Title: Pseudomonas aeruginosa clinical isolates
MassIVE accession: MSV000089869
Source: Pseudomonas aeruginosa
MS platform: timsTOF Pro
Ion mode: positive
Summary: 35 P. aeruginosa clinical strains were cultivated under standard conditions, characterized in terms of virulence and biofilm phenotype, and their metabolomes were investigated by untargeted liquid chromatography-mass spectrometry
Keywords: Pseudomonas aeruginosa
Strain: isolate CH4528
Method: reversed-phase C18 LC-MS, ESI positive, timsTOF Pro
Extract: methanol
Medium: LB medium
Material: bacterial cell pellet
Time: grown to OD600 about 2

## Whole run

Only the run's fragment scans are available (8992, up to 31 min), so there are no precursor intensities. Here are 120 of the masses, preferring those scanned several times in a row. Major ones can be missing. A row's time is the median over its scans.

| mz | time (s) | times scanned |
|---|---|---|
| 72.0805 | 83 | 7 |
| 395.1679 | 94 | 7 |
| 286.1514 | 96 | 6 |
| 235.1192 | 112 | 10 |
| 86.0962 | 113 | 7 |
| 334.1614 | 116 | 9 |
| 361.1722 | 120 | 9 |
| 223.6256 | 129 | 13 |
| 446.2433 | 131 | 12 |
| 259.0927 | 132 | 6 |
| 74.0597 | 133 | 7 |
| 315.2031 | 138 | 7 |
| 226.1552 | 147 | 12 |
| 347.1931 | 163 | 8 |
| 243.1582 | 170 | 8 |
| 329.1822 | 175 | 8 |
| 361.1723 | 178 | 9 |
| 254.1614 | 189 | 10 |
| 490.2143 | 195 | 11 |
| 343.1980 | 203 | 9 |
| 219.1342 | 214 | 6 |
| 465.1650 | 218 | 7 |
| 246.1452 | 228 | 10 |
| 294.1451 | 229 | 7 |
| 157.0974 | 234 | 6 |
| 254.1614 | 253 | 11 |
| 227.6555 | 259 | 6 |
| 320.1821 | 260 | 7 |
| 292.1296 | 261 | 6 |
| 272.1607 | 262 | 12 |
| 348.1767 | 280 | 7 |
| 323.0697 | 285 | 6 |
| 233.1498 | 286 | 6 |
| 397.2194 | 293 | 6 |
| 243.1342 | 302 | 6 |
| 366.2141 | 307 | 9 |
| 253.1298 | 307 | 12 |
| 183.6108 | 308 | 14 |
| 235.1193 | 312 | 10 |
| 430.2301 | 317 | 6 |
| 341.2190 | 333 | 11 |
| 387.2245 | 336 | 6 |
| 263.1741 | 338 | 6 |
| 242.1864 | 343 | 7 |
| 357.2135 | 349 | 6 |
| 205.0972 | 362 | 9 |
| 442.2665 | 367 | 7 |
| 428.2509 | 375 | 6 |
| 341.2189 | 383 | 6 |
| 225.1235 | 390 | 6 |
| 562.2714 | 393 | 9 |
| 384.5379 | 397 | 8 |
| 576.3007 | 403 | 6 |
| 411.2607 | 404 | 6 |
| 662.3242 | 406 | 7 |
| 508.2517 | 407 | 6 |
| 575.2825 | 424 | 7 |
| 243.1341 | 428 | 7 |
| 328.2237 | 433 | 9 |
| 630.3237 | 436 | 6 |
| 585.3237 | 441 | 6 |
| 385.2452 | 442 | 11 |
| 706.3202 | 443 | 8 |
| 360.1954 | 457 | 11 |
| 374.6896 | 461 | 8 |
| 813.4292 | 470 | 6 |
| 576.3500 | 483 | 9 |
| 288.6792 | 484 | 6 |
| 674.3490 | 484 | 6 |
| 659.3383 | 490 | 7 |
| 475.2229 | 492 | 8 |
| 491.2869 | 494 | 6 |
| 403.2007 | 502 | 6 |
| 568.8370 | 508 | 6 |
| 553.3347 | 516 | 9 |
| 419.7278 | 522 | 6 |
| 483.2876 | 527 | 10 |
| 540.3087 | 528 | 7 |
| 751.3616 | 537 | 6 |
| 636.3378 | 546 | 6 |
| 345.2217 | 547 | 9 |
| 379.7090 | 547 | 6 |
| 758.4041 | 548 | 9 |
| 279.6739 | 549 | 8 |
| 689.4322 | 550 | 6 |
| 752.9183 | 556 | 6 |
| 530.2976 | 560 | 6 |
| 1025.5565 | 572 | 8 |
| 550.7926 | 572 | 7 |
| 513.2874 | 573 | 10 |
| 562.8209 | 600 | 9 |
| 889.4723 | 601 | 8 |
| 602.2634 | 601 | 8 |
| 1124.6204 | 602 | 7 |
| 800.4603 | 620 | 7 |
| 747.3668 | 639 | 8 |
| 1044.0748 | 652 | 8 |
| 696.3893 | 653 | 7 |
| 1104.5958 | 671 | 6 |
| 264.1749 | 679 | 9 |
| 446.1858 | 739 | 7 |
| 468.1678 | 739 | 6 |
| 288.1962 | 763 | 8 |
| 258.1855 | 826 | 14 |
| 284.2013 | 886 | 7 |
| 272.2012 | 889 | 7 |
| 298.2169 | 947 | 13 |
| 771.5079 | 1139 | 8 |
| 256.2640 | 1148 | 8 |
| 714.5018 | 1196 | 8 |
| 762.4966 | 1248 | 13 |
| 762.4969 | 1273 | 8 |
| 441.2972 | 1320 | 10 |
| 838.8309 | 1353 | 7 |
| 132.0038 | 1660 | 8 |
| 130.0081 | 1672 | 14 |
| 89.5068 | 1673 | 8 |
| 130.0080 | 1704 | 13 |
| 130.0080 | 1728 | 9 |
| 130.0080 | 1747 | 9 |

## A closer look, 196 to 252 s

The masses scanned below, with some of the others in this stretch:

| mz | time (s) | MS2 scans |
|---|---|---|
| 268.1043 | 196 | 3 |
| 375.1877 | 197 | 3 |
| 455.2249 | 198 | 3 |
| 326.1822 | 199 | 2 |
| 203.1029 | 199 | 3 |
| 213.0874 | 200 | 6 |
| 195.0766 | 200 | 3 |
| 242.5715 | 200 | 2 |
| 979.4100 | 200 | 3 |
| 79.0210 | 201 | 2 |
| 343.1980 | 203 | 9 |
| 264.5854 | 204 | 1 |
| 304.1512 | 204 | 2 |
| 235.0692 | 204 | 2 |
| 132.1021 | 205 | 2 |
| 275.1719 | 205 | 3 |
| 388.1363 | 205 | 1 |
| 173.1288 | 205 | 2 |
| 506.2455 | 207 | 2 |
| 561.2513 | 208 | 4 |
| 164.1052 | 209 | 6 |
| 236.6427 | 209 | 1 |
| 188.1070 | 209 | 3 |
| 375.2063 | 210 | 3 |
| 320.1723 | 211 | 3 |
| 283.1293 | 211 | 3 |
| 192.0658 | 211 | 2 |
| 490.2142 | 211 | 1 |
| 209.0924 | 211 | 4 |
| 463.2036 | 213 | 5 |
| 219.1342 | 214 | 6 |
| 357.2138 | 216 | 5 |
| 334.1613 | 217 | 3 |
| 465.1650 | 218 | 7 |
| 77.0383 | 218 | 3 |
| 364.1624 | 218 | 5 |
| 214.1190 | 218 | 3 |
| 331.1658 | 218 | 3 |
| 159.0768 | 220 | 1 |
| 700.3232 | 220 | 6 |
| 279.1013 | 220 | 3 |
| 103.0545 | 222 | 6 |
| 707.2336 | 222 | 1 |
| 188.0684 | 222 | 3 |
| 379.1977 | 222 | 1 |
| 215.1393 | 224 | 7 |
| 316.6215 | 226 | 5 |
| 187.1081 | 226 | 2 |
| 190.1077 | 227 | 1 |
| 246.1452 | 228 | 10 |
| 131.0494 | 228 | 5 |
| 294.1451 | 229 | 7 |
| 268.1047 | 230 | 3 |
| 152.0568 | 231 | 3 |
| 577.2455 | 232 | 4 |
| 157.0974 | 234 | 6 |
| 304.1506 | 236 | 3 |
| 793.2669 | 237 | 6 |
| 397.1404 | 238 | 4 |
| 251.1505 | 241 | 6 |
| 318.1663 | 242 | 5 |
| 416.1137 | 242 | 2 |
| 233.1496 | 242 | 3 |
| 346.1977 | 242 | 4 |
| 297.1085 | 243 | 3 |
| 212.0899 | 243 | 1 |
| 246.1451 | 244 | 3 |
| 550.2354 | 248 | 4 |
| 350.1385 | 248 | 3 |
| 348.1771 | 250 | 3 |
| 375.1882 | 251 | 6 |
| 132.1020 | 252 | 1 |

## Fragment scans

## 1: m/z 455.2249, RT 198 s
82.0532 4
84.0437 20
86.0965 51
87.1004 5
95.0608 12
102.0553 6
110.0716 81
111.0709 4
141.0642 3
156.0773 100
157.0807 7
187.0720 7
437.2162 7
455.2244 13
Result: Likely formula C19H30N6O7 ([M+H]+, ion C19H31N6O7+). (p = 0.96).
Fragment ions:
- 84.0437: C4H6NO+
- 86.0965: C5H12N+
- 95.0608: C5H7N2+
- 102.0553: C4H8NO2+
- 110.0716: C5H8N3+
- 156.0773: C6H10N3O2+
- 437.2162: C19H29N6O6+ (H2O lost)
- 455.2244: C19H31N6O7+ (precursor)
Possible structures for C19H30N6O7 [M+H]+ (probability):
- 12% CCC(C)C(NC(=O)CNC(=O)C(N)CCC(=O)O)C(=O)NC(Cc1cnc[nH]1)C(=O)O (in silico)
- 4% CC(C)CC(NC(=O)CNC(=O)C(N)CCC(=O)O)C(=O)NC(Cc1cnc[nH]1)C(=O)O (in silico)
- 84% other

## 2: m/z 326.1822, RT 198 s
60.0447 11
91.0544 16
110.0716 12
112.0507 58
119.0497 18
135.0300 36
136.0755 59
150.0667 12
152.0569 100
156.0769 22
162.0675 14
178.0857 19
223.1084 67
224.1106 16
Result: Tentative composition C13H28NO8+. This spectrum alone may not be enough to confirm it.

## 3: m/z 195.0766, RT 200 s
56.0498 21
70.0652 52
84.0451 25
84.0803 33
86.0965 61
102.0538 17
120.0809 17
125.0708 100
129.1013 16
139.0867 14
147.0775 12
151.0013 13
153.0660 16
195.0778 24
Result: Likely formula C9H10N2O3 ([M+H]+, ion C9H11N2O3+). (p = 0.81).
Fragment ions:
- 56.0498: C3H6N+
- 70.0652: C4H8N+
- 84.0451: C4H6NO+
- 120.0809: C8H10N+ (CHNO3 lost)
- 125.0708: C6H9N2O+ (C3H2O2 lost)
- 139.0867: C7H11N2O+ (C2O2 lost)
- 153.0660: C7H9N2O2+ (C2H2O lost)
- 195.0778: C9H11N2O3+ (precursor)

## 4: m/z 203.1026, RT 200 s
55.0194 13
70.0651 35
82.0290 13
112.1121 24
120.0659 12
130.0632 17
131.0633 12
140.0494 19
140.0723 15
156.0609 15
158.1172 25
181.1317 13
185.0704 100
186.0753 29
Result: Tentative composition C8H15N2O4+. Much of the strong signal is not assigned to this ion.

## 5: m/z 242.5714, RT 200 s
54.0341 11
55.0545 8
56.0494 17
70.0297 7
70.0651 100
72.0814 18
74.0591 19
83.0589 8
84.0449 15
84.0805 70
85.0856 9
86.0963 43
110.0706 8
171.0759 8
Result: Unassigned.

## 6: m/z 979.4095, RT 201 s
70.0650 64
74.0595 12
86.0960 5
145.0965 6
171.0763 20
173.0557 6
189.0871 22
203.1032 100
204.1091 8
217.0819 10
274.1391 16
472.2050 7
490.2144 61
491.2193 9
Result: Low-mass fragments fit 173.0557 C6H9N2O4+, 171.0763 C7H11N2O3+, 86.0960 C5H12N+, 70.0650 C4H8N+. Often a marker: 70.0650 (proline immonium); isomers are possible.

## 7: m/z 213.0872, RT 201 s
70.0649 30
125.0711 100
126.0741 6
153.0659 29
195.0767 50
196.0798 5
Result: Tentatively O=C(O)CC1NC(=O)C2CCCN2C1=O or a related isomer (C9H12N2O4, [M+H]+). (p = 0.56). Likely class: Carboxylic acids and derivatives.
Fragment ions:
- 70.0649: C4H8N+
- 125.0711: C6H9N2O+ (C3H4O3 lost)
- 153.0659: C7H9N2O2+ (C2H4O2 lost)
- 195.0767: C9H11N2O3+ (H2O lost)

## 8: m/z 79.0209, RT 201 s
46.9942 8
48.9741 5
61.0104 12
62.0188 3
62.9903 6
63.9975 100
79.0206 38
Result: Likely Dimethyl sulfoxide, C[S+](C)[O-] (C2H6OS, [M+H]+). (p = 0.78).
Fragment ions:
- 46.9942: CH3S+ (CH4O lost)
- 48.9741: HOS+ (C2H6 lost)
- 61.0104: C2H5S+ (H2O lost)
- 62.9903: CH3OS+ (CH4 lost)
- 79.0206: C2H7OS+ (precursor)
Possible structures for C2H6OS [M+H]+ (probability):
- 78% Dimethyl sulfoxide, C[S+](C)[O-]
- 22% other

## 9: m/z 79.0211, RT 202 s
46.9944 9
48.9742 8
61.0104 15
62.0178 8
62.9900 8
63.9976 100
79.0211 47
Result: Likely Dimethyl sulfoxide, C[S+](C)[O-] (C2H6OS, [M+H]+). (p = 0.78).
Fragment ions:
- 46.9944: CH3S+ (CH4O lost)
- 48.9742: HOS+ (C2H6 lost)
- 61.0104: C2H5S+ (H2O lost)
- 62.9900: CH3OS+ (CH4 lost)
- 79.0211: C2H7OS+ (precursor)
Possible structures for C2H6OS [M+H]+ (probability):
- 78% Dimethyl sulfoxide, C[S+](C)[O-]
- 22% other

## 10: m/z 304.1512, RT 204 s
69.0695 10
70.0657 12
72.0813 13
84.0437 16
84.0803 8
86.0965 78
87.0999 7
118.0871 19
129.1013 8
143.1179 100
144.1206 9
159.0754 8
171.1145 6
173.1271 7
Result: Likely formula C12H21N3O6 ([M+H]+, ion C12H22N3O6+). (p = 0.94).
Fragment ions:
- 69.0695: C5H9+
- 70.0657: C4H8N+
- 72.0813: C4H10N+
- 84.0437: C4H6NO+
- 84.0803: C5H10N+
- 86.0965: C5H12N+
- 118.0871: C5H12NO2+
- 143.1179: C7H15N2O+
Possible structures for C12H21N3O6 [M+H]+ (probability):
- 9% Gly-Ile-Asp, CCC(C)C(NC(=O)CN)C(=O)NC(CC(=O)O)C(=O)O
- 4% Gly-Leu-Asp, CC(C)CC(NC(=O)CN)C(=O)NC(CC(=O)O)C(=O)O
- 87% other

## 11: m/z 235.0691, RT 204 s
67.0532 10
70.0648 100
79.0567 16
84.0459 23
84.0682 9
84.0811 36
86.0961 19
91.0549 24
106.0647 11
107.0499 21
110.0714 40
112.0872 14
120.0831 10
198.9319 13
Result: Elutes with scan 7, and together they fit one molecule, C9H12N2O4, as [M+H]+ there and [M+Na]+ here. The ion is then C9H12N2NaO4+.
Fragment ions:
- 70.0648: C4H8N+
- 84.0811: C5H10N+
- 91.0549: C7H7+
- 106.0647: C7H8N+
- 107.0499: C7H7O+

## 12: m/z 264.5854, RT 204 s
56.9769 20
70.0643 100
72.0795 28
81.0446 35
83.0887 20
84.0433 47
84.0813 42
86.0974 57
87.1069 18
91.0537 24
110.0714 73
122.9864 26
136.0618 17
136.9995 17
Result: Unassigned.

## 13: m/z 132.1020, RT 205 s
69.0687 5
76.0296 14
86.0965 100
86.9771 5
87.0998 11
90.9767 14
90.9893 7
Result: Tentatively Leucine, CC(C)CC(N)C(=O)O or a related isomer (C6H13NO2, [M+H]+). This scan alone may not settle the call. (p = 0.63).
Fragment ions:
- 86.0965: C5H12N+ (CH2O2 lost)

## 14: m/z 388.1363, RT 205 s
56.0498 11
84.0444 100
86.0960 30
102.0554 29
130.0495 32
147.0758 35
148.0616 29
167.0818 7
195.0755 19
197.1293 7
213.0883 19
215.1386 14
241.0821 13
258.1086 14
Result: Likely formula C15H21N3O9 ([M+H]+, ion C15H22N3O9+). (p = 0.87).
Fragment ions:
- 56.0498: C3H6N+
- 84.0444: C4H6NO+
- 86.0960: C5H12N+
- 102.0554: C4H8NO2+
- 130.0495: C5H8NO3+
- 147.0758: C5H11N2O3+
- 167.0818: C8H11N2O2+
- 197.1293: C10H17N2O2+
- 215.1386: C10H19N2O3+
- 241.0821: C10H13N2O5+
- 258.1086: C10H16N3O5+
Possible structures (probability):
- 15% O=C(O)CCC(NC(=O)C(CCC(=O)O)NC(=O)C1CCC(=O)N1)C(=O)O as [M+H]+ (in silico)
- 11% H-Glu-Glu-Glu-OH, NC(CCC(=O)O)C(=O)NC(CCC(=O)O)C(=O)NC(CCC(=O)O)C(=O)O as [M+H-H2O]+
- 74% other

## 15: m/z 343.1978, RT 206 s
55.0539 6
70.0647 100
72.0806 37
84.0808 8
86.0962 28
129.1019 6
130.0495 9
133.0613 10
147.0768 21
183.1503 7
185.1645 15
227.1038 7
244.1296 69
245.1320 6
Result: Tentatively Val-Pro-Gln, CC(C)C(N)C(=O)N1CCCC1C(=O)NC(CCC(N)=O)C(=O)O or a related isomer (C15H26N4O5, [M+H]+). (p = 0.57). Likely class: Carboxylic acids and derivatives.
Fragment ions:
- 55.0539: C4H7+
- 70.0647: C4H8N+
- 72.0806: C4H10N+
- 84.0808: C5H10N+
- 86.0962: C5H12N+
- 129.1019: C6H13N2O+
- 130.0495: C5H8NO3+
- 133.0613: C4H9N2O3+
- 147.0768: C5H11N2O3+
- 183.1503: C10H19N2O+
- 185.1645: C10H21N2O+
- 227.1038: C10H15N2O4+
- 244.1296: C10H18N3O4+ (C5H9NO lost)

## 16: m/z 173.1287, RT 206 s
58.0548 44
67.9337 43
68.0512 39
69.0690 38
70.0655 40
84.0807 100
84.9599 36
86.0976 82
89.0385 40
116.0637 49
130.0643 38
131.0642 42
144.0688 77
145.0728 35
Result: Tentative composition C8H17N2O2+.

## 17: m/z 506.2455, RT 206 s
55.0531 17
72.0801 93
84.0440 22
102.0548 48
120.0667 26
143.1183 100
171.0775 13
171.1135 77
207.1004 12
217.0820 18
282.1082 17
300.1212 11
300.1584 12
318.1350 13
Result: Likely formula C20H35N5O10 ([M+H]+, ion C20H36N5O10+). (p = 0.99).
Fragment ions:
- 72.0801: C4H10N+
- 84.0440: C4H6NO+
- 102.0548: C4H8NO2+
- 143.1183: C7H15N2O+
- 171.0775: C7H11N2O3+
- 171.1135: C8H15N2O2+
- 207.1004: C10H13N3O2+•
- 217.0820: C8H13N2O5+
- 282.1082: C12H16N3O5+
- 300.1212: C14H20O7+•
- 318.1350: C17H20NO5+
Possible structures for C20H35N5O10 [M+H]+ (probability):
- 14% CC(N)C(=O)NC(C(=O)NC(CCC(=O)O)C(=O)NC(CO)C(=O)NC(C(=O)O)C(C)O)C(C)C (in silico)
- 86% other

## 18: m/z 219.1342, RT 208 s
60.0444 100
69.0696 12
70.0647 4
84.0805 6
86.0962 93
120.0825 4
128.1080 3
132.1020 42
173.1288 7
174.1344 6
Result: Likely formula C9H18N2O4 ([M+H]+, ion C9H19N2O4+). (p = 0.95). Likely class: Carboxylic acids and derivatives.
Fragment ions:
- 60.0444: C2H6NO+
- 69.0696: C5H9+
- 70.0647: C4H8N+
- 84.0805: C5H10N+
- 86.0962: C5H12N+
- 132.1020: C6H14NO2+ (C3H5NO2 lost)
- 173.1288: C8H17N2O2+ (CH2O2 lost)

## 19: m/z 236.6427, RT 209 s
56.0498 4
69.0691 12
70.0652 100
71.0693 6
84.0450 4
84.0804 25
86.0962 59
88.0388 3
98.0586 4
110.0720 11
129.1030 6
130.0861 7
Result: No annotation.

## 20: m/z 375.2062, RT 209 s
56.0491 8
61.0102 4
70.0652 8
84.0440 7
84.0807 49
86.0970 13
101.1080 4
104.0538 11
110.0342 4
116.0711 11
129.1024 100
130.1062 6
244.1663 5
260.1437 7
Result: Likely formula C16H30N4O4S ([M+H]+, ion C16H31N4O4S+). (p = 0.96).
Fragment ions:
- 56.0491: C3H6N+
- 61.0102: C2H5S+
- 70.0652: C4H8N+
- 84.0440: C4H6NO+
- 84.0807: C5H10N+
- 86.0970: C5H12N+
- 104.0538: C4H10NS+
- 110.0342: C4H4N3O+
- 116.0711: C5H10NO2+
- 129.1024: C6H13N2O+
- 244.1663: C11H22N3O3+
- 260.1437: C11H22N3O2S+
Possible structures for C16H30N4O4S [M+H]+ (probability):
- 47% Met-Lys-Pro, CSCCC(N)C(=O)NC(CCCCN)C(=O)N1CCCC1C(=O)O
- 4% Lys-Met-Pro, CSCCC(NC(=O)C(N)CCCCN)C(=O)N1CCCC1C(=O)O
- 49% other

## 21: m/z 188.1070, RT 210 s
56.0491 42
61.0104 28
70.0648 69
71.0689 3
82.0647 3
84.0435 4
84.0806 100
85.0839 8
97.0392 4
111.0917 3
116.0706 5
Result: Ranked ion formulas (unconfirmed): C12H14NO+ 0.91. The first would be C12H13NO as [M+H]+. Under C12H14NO+: assigned ions: 84.0806 C5H10N+, 84.0435 C4H6NO+, 70.0648 C4H8N+, 56.0491 C3H6N+.

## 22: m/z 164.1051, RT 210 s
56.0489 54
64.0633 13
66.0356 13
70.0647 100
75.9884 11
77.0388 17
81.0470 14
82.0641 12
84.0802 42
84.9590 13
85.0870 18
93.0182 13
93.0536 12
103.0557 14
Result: Low-mass fragments fit 84.0802 C5H10N+, 70.0647 C4H8N+, 56.0489 C3H6N+. Often a marker: 84.0802 (lysine or pipecolate immonium), 70.0647 (proline immonium); isomers are possible.

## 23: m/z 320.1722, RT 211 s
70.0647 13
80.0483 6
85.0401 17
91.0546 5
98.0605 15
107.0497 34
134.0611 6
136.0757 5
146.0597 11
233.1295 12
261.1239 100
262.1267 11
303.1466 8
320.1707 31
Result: Likely formula C15H21N5O3 ([M+H]+, ion C15H22N5O3+). (p = 0.96).
Fragment ions:
- 70.0647: C4H8N+
- 85.0401: C3H5N2O+
- 91.0546: C7H7+
- 98.0605: C5H8NO+
- 107.0497: C7H7O+
- 134.0611: C8H8NO+
- 136.0757: C8H10NO+
- 146.0597: C9H8NO+
- 233.1295: C13H17N2O2+ (C2H5N3O lost)
- 261.1239: C14H17N2O3+ (CH5N3 lost)
- 303.1466: C15H19N4O3+ (NH3 lost)
- 320.1707: C15H22N5O3+ (precursor)
Possible structures for C15H21N5O3 [M+H]+ (probability):
- 50% N=C(N)NCCCC1NC(=O)C(Cc2ccc(O)cc2)NC1=O
- 50% other

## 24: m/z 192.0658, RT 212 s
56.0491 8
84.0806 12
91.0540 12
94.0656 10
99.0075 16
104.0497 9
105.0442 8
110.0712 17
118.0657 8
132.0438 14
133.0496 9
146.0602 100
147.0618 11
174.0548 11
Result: Ion formula C10H10NO3+; adduct and structure open. (p = 1.00).
Fragment ions:
- 56.0491: C3H6N+
- 91.0540: C7H7+
- 94.0656: C6H8N+ (C4H2O3 lost)
- 99.0075: C4H3O3+ (C6H7N lost)
- 104.0497: C7H6N+ (C3H4O3 lost)
- 118.0657: C8H8N+ (C2H2O3 lost)
- 132.0438: C8H6NO+ (C2H4O2 lost)
- 146.0602: C9H8NO+ (CH2O2 lost)
- 174.0548: C10H8NO2+ (H2O lost)

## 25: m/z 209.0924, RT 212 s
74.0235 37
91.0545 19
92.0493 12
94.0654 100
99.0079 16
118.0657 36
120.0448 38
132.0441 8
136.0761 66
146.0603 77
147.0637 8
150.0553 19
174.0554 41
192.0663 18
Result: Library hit: Kynurenine; C10H12N2O3; [M+H]+; Nc1ccccc1C(=O)CC(N)C(=O)O.
Fragment ions:
- 74.0235: C2H4NO2+
- 91.0545: C7H7+
- 92.0493: C6H6N+ from *c1ccccc1N
- 94.0654: C6H8N+ from *c1ccccc1N
- 99.0079: C4H3O3+
- 118.0657: C8H8N+ (C2H5NO3 lost)
- 120.0448: C7H6NO+ from *C(=O)c1ccccc1N
- 132.0441: C8H6NO+ (C2H7NO2 lost)
- 136.0761: C8H10NO+ from *CC(=O)c1ccccc1N
- 146.0603: C9H8NO+ (CH5NO2 lost)
- 150.0553: C8H8NO2+ (C2H5NO lost)
- 174.0554: C10H8NO2+ (H2O + NH3 lost)
- 192.0663: C10H10NO3+ (NH3 lost)

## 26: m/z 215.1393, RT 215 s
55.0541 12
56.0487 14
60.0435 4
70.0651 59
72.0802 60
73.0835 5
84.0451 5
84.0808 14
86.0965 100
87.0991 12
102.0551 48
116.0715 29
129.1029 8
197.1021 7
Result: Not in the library, but it fragments like Leucylproline (CC(C)CC(N)C(=O)N1CCCC1C(=O)O) offset by -14.0157 = -CH2. So [M+H]+ of C10H18N2O3. The scaffold is a hypothesis.
Fragment ions:
- 55.0541: C4H7+
- 56.0487: C3H6N+
- 70.0651: C4H8N+
- 72.0802: C4H10N+
- 84.0451: C4H6NO+
- 84.0808: C5H10N+
- 86.0965: C5H12N+
- 102.0551: C4H8NO2+
- 116.0715: C5H10NO2+ (C5H9NO lost)
- 129.1029: C6H13N2O+ (C4H6O2 lost)

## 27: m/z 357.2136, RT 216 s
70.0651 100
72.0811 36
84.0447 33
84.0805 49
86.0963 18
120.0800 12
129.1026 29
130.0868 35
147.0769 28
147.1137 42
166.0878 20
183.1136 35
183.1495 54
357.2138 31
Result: Likely formula C16H28N4O5 ([M+H]+, ion C16H29N4O5+). (p = 0.94).
Fragment ions:
- 70.0651: C4H8N+
- 72.0811: C4H10N+
- 84.0447: C4H6NO+
- 84.0805: C5H10N+
- 86.0963: C5H12N+
- 120.0800: C8H10N+
- 129.1026: C6H13N2O+
- 130.0868: C6H12NO2+
- 147.0769: C5H11N2O3+
- 147.1137: C6H15N2O2+
- 183.1136: C9H15N2O2+
- 183.1495: C10H19N2O+
- 357.2138: C16H29N4O5+ (precursor)
Possible structures for C16H28N4O5 [M+H]+ (probability):
- 22% PyroGlu-Val-Lys, CC(C)C(NC(=O)C1CCC(=O)N1)C(=O)NC(CCCCN)C(=O)O
- 78% other

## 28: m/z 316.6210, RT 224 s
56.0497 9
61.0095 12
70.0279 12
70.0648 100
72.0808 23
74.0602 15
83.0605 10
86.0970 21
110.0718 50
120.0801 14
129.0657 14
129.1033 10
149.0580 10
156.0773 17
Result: Low-mass fragments fit 86.0970 C5H12N+, 83.0605 C4H7N2+, 74.0602 C3H8NO+, 72.0808 C4H10N+, 70.0648 C4H8N+, 56.0497 C3H6N+. Often a marker: 86.0970 (leucine or isoleucine immonium), 70.0648 (proline immonium); isomers are possible.

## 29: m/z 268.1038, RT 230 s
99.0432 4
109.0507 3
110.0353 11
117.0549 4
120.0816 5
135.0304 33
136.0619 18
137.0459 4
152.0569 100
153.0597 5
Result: Level 3: C10H13N5O4 | [M+H]+ | 2'-Deoxyguanosine or isomer | Nc1nc(=O)c2ncn(C3CC(O)C(CO)O3)c2[nH]1.
Fragment ions:
- 110.0353: C4H4N3O+
- 117.0549: C5H9O3+
- 135.0304: C5H3N4O+
- 152.0569: C5H6N5O+

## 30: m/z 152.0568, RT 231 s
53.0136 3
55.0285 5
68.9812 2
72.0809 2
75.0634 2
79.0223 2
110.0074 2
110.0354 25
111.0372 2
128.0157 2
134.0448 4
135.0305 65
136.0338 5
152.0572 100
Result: Ion formula C5H6N5O+; adduct and structure open. (p = 1.00).
Fragment ions:
- 53.0136: C2HN2+ (C3H5N3O lost)
- 55.0285: C2H3N2+ (C3H3N3O lost)
- 110.0354: C4H4N3O+ (CH2N2 lost)
- 135.0305: C5H3N4O+ (NH3 lost)
- 152.0572: C5H6N5O+ (precursor)

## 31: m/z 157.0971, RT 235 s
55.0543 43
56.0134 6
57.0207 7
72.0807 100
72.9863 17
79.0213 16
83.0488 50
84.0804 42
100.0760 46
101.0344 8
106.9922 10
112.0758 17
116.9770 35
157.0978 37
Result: Likely formula C7H12N2O2 ([M+H]+, ion C7H13N2O2+). (p = 0.97).
Fragment ions:
- 55.0543: C4H7+
- 56.0134: C2H2NO+
- 72.0807: C4H10N+ (C3H3NO2 lost)
- 83.0488: C5H7O+ (C2H6N2O lost)
- 84.0804: C5H10N+ (C2H3NO2 lost)
- 100.0760: C5H10NO+ (C2H3NO lost)
- 101.0344: C3H5N2O2+ (C4H8 lost)
- 112.0758: C6H10NO+ (CH3NO lost)
- 157.0978: C7H13N2O2+ (precursor)

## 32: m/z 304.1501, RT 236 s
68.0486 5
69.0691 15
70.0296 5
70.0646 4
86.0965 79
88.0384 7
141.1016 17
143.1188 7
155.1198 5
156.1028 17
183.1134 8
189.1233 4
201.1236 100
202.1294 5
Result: Likely formula C12H21N3O6 ([M+H]+, ion C12H22N3O6+). (p = 0.98).
Fragment ions:
- 68.0486: C4H6N+
- 69.0691: C5H9+
- 70.0296: C3H4NO+
- 70.0646: C4H8N+
- 86.0965: C5H12N+
- 141.1016: C7H13N2O+
- 143.1188: C7H15N2O+
- 156.1028: C8H14NO2+
- 183.1134: C9H15N2O2+
- 189.1233: C8H17N2O3+
- 201.1236: C9H17N2O3+
Possible structures for C12H21N3O6 [M+H]+ (probability):
- 50% Asp-Ile-Gly, CCC(C)C(NC(=O)C(N)CC(=O)O)C(=O)NCC(=O)O
- 50% other

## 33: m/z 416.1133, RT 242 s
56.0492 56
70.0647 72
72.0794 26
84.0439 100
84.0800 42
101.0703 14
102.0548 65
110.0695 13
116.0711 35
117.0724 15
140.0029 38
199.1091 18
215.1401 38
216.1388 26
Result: Low-mass fragments fit 116.0711 C5H10NO2+, 102.0548 C4H8NO2+, 84.0439 C4H6NO+, 70.0647 C4H8N+, 56.0492 C3H6N+. Often a marker: 84.0439 (glutamate or glutamine fragment), 70.0647 (proline immonium); isomers are possible.

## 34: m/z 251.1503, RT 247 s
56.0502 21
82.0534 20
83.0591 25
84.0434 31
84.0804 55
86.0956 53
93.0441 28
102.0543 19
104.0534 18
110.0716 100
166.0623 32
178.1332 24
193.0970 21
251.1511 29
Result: Likely formula C12H18N4O2 ([M+H]+, ion C12H19N4O2+). (p = 0.79). Likely class: Carboxylic acids and derivatives.
Fragment ions:
- 56.0502: C3H6N+
- 84.0804: C5H10N+
- 86.0956: C5H12N+
- 93.0441: C5H5N2+
- 102.0543: C4H8NO2+
- 110.0716: C5H8N3+
- 178.1332: C10H16N3+ (C2H3NO2 lost)
- 193.0970: C10H13N2O2+ (C2H6N2 lost)
- 251.1511: C12H19N4O2+ (precursor)
Possible structures for C12H18N4O2 [M+H]+ (probability):
- 19% Cyclo(histidyl-leucyl), CC(C)CC1NC(=O)C(Cc2cnc[nH]2)NC1=O
- 5% CCC(C)C1NC(=O)C(Cc2cnc[nH]2)NC1=O (in silico)
- 3% 3-tert-butyl-6-(1H-imidazol-5-ylmethyl)piperazine-2,5-dione, CC(C)(C)C1NC(=O)C(Cc2cnc[nH]2)NC1=O
- 73% other

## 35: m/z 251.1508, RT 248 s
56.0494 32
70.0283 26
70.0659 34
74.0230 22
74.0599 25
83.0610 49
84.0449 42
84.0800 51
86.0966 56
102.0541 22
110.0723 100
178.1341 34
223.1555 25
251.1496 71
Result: Tentative composition C12H19N4O2+. (p = 0.66).
Fragment ions:
- 56.0494: C3H6N+
- 70.0283: C3H4NO+
- 70.0659: C4H8N+
- 74.0230: C2H4NO2+
- 74.0599: C3H8NO+
- 83.0610: C4H7N2+
- 84.0449: C4H6NO+
- 84.0800: C5H10N+
- 86.0966: C5H12N+
- 110.0723: C5H8N3+
- 178.1341: C10H16N3+ (C2H3NO2 lost)
- 223.1555: C11H19N4O+ (CO lost)
- 251.1496: C12H19N4O2+ (precursor)
Possible structures for C12H18N4O2 [M+H]+ (probability):
- 38% Cyclo(histidyl-leucyl), CC(C)CC1NC(=O)C(Cc2cnc[nH]2)NC1=O
- 4% CCC(C)C1NC(=O)C(Cc2cnc[nH]2)NC1=O (in silico)
- 58% other

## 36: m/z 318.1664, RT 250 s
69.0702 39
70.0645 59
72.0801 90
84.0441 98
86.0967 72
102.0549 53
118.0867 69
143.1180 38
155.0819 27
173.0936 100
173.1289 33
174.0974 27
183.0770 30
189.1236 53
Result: Tentative composition C13H24N3O6+. (p = 0.58).
Fragment ions:
- 69.0702: C5H9+
- 70.0645: C4H8N+
- 72.0801: C4H10N+
- 84.0441: C4H6NO+
- 86.0967: C5H12N+
- 102.0549: C4H8NO2+
- 118.0867: C5H12NO2+
- 143.1180: C7H15N2O+
- 155.0819: C7H11N2O2+
- 173.1289: C8H17N2O2+
- 183.0770: C8H11N2O3+
- 189.1236: C8H17N2O3+
Possible structures for C13H23N3O6 [M+H]+ (probability):
- 6% Ala-Glu-Val, CC(N)C(=O)NC(CCC(=O)O)C(=O)NC(C(=O)O)C(C)C
- 5% Glu-Ala-Val, CC(NC(=O)C(N)CCC(=O)O)C(=O)NC(C(=O)O)C(C)C
- 4% CCCC(NC(=O)C(C)NC(=O)CCC(N)C(=O)O)C(=O)O (in silico)
- 85% other

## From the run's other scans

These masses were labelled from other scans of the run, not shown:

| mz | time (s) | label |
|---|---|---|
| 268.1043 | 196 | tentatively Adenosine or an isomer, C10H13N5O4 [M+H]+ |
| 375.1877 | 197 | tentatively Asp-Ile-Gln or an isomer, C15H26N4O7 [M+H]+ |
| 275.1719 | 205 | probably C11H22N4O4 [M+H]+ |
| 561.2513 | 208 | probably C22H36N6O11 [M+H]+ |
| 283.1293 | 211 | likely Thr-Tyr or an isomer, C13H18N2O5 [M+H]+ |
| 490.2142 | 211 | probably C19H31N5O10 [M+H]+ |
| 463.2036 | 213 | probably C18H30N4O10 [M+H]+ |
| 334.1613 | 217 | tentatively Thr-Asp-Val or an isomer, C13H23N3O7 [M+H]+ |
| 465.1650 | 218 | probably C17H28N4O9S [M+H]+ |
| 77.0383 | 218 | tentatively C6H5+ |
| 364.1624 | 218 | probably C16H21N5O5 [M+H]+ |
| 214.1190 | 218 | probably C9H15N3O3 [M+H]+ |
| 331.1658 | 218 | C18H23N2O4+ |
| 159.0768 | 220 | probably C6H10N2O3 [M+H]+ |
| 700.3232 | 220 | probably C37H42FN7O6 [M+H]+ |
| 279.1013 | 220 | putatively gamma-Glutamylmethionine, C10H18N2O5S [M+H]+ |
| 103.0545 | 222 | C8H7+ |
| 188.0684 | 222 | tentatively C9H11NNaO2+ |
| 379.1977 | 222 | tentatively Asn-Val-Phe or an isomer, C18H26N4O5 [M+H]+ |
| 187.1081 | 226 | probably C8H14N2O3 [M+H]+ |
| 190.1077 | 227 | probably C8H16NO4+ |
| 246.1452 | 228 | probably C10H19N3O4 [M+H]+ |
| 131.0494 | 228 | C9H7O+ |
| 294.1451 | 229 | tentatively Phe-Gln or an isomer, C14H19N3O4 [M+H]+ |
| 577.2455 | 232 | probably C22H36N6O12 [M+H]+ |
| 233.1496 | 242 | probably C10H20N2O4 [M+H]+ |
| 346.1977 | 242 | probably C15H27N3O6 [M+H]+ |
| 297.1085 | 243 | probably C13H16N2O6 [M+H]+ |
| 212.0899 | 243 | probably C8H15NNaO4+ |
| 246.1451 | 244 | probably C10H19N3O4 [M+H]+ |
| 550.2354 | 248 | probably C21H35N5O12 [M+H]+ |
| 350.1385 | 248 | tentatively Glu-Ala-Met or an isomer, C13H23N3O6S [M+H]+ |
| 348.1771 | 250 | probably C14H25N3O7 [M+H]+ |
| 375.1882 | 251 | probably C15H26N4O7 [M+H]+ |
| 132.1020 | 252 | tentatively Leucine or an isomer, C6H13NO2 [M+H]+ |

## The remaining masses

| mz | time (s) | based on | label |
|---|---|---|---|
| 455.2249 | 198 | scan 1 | probably C19H30N6O7 [M+H]+ |
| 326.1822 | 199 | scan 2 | tentatively C13H28NO8+ |
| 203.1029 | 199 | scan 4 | tentatively C8H15N2O4+ (the spectrum may be mixed) |
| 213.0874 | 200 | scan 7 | tentatively O=C(O)CC1NC(=O)C2CCCN2C1=O or an isomer, C9H12N2O4 [M+H]+ |
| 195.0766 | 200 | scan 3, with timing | probably [M+H-H2O]+ of the molecule that gives 213.0874 (tentatively O=C(O)CC1NC(=O)C2CCCN2C1=O or an isomer) |
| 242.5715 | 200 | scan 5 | not assigned |
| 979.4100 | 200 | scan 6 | not assigned |
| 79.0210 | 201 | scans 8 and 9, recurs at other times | likely Dimethyl sulfoxide, C2H6OS [M+H]+, usually a lab contaminant (perhaps background, or a peak's tail) |
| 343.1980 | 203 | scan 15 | tentatively Val-Pro-Gln or an isomer, C15H26N4O5 [M+H]+ |
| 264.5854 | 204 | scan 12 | not assigned |
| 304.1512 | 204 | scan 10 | probably C12H21N3O6 [M+H]+ |
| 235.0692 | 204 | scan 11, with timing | probably [M+Na]+ of the molecule that gives 213.0874 (tentatively O=C(O)CC1NC(=O)C2CCCN2C1=O or an isomer) |
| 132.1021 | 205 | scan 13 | tentatively Leucine or an isomer, C6H13NO2 [M+H]+ |
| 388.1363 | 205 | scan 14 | probably C15H21N3O9 [M+H]+ |
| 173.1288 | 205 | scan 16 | tentatively C8H17N2O2+ |
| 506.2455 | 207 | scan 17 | probably C20H35N5O10 [M+H]+ |
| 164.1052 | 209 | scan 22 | not assigned |
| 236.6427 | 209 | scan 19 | not assigned |
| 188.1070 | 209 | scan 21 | not assigned |
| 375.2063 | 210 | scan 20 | probably C16H30N4O4S [M+H]+ |
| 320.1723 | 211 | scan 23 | probably C15H21N5O3 [M+H]+ |
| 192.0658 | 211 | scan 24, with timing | probably [M+H-NH3]+ of the molecule that gives 209.0924 (putatively Kynurenine) |
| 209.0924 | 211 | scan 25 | putatively Kynurenine, C10H12N2O3 [M+H]+ |
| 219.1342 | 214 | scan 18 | probably C9H18N2O4 [M+H]+ |
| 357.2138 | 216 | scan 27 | probably C16H28N4O5 [M+H]+ |
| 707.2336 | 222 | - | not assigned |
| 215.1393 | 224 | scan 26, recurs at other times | probably C10H18N2O3 [M+H]+ (perhaps background, or a peak's tail) |
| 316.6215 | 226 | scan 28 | not assigned |
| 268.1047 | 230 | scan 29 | tentatively 2'-Deoxyguanosine or an isomer, C10H13N5O4 [M+H]+ |
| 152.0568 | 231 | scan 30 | C5H6N5O+ |
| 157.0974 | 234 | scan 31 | probably C7H12N2O2 [M+H]+ |
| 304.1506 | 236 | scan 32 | probably C12H21N3O6 [M+H]+ |
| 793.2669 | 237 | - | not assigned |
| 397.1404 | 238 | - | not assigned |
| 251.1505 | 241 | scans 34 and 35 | probably C12H18N4O2 [M+H]+ |
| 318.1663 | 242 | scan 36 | tentatively C13H24N3O6+ |
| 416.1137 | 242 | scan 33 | not assigned |

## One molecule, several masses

- At 200 s, 3 masses probably come from one molecule, tentatively O=C(O)CC1NC(=O)C2CCCN2C1=O or an isomer (C9H12N2O4): 213.0874 [M+H]+, 235.0692 [M+Na]+ and 195.0766 [M+H-H2O]+.
- At 211 s, 2 masses probably come from one molecule, putatively Kynurenine (C10H12N2O3): 209.0924 [M+H]+ and 192.0658 [M+H-NH3]+.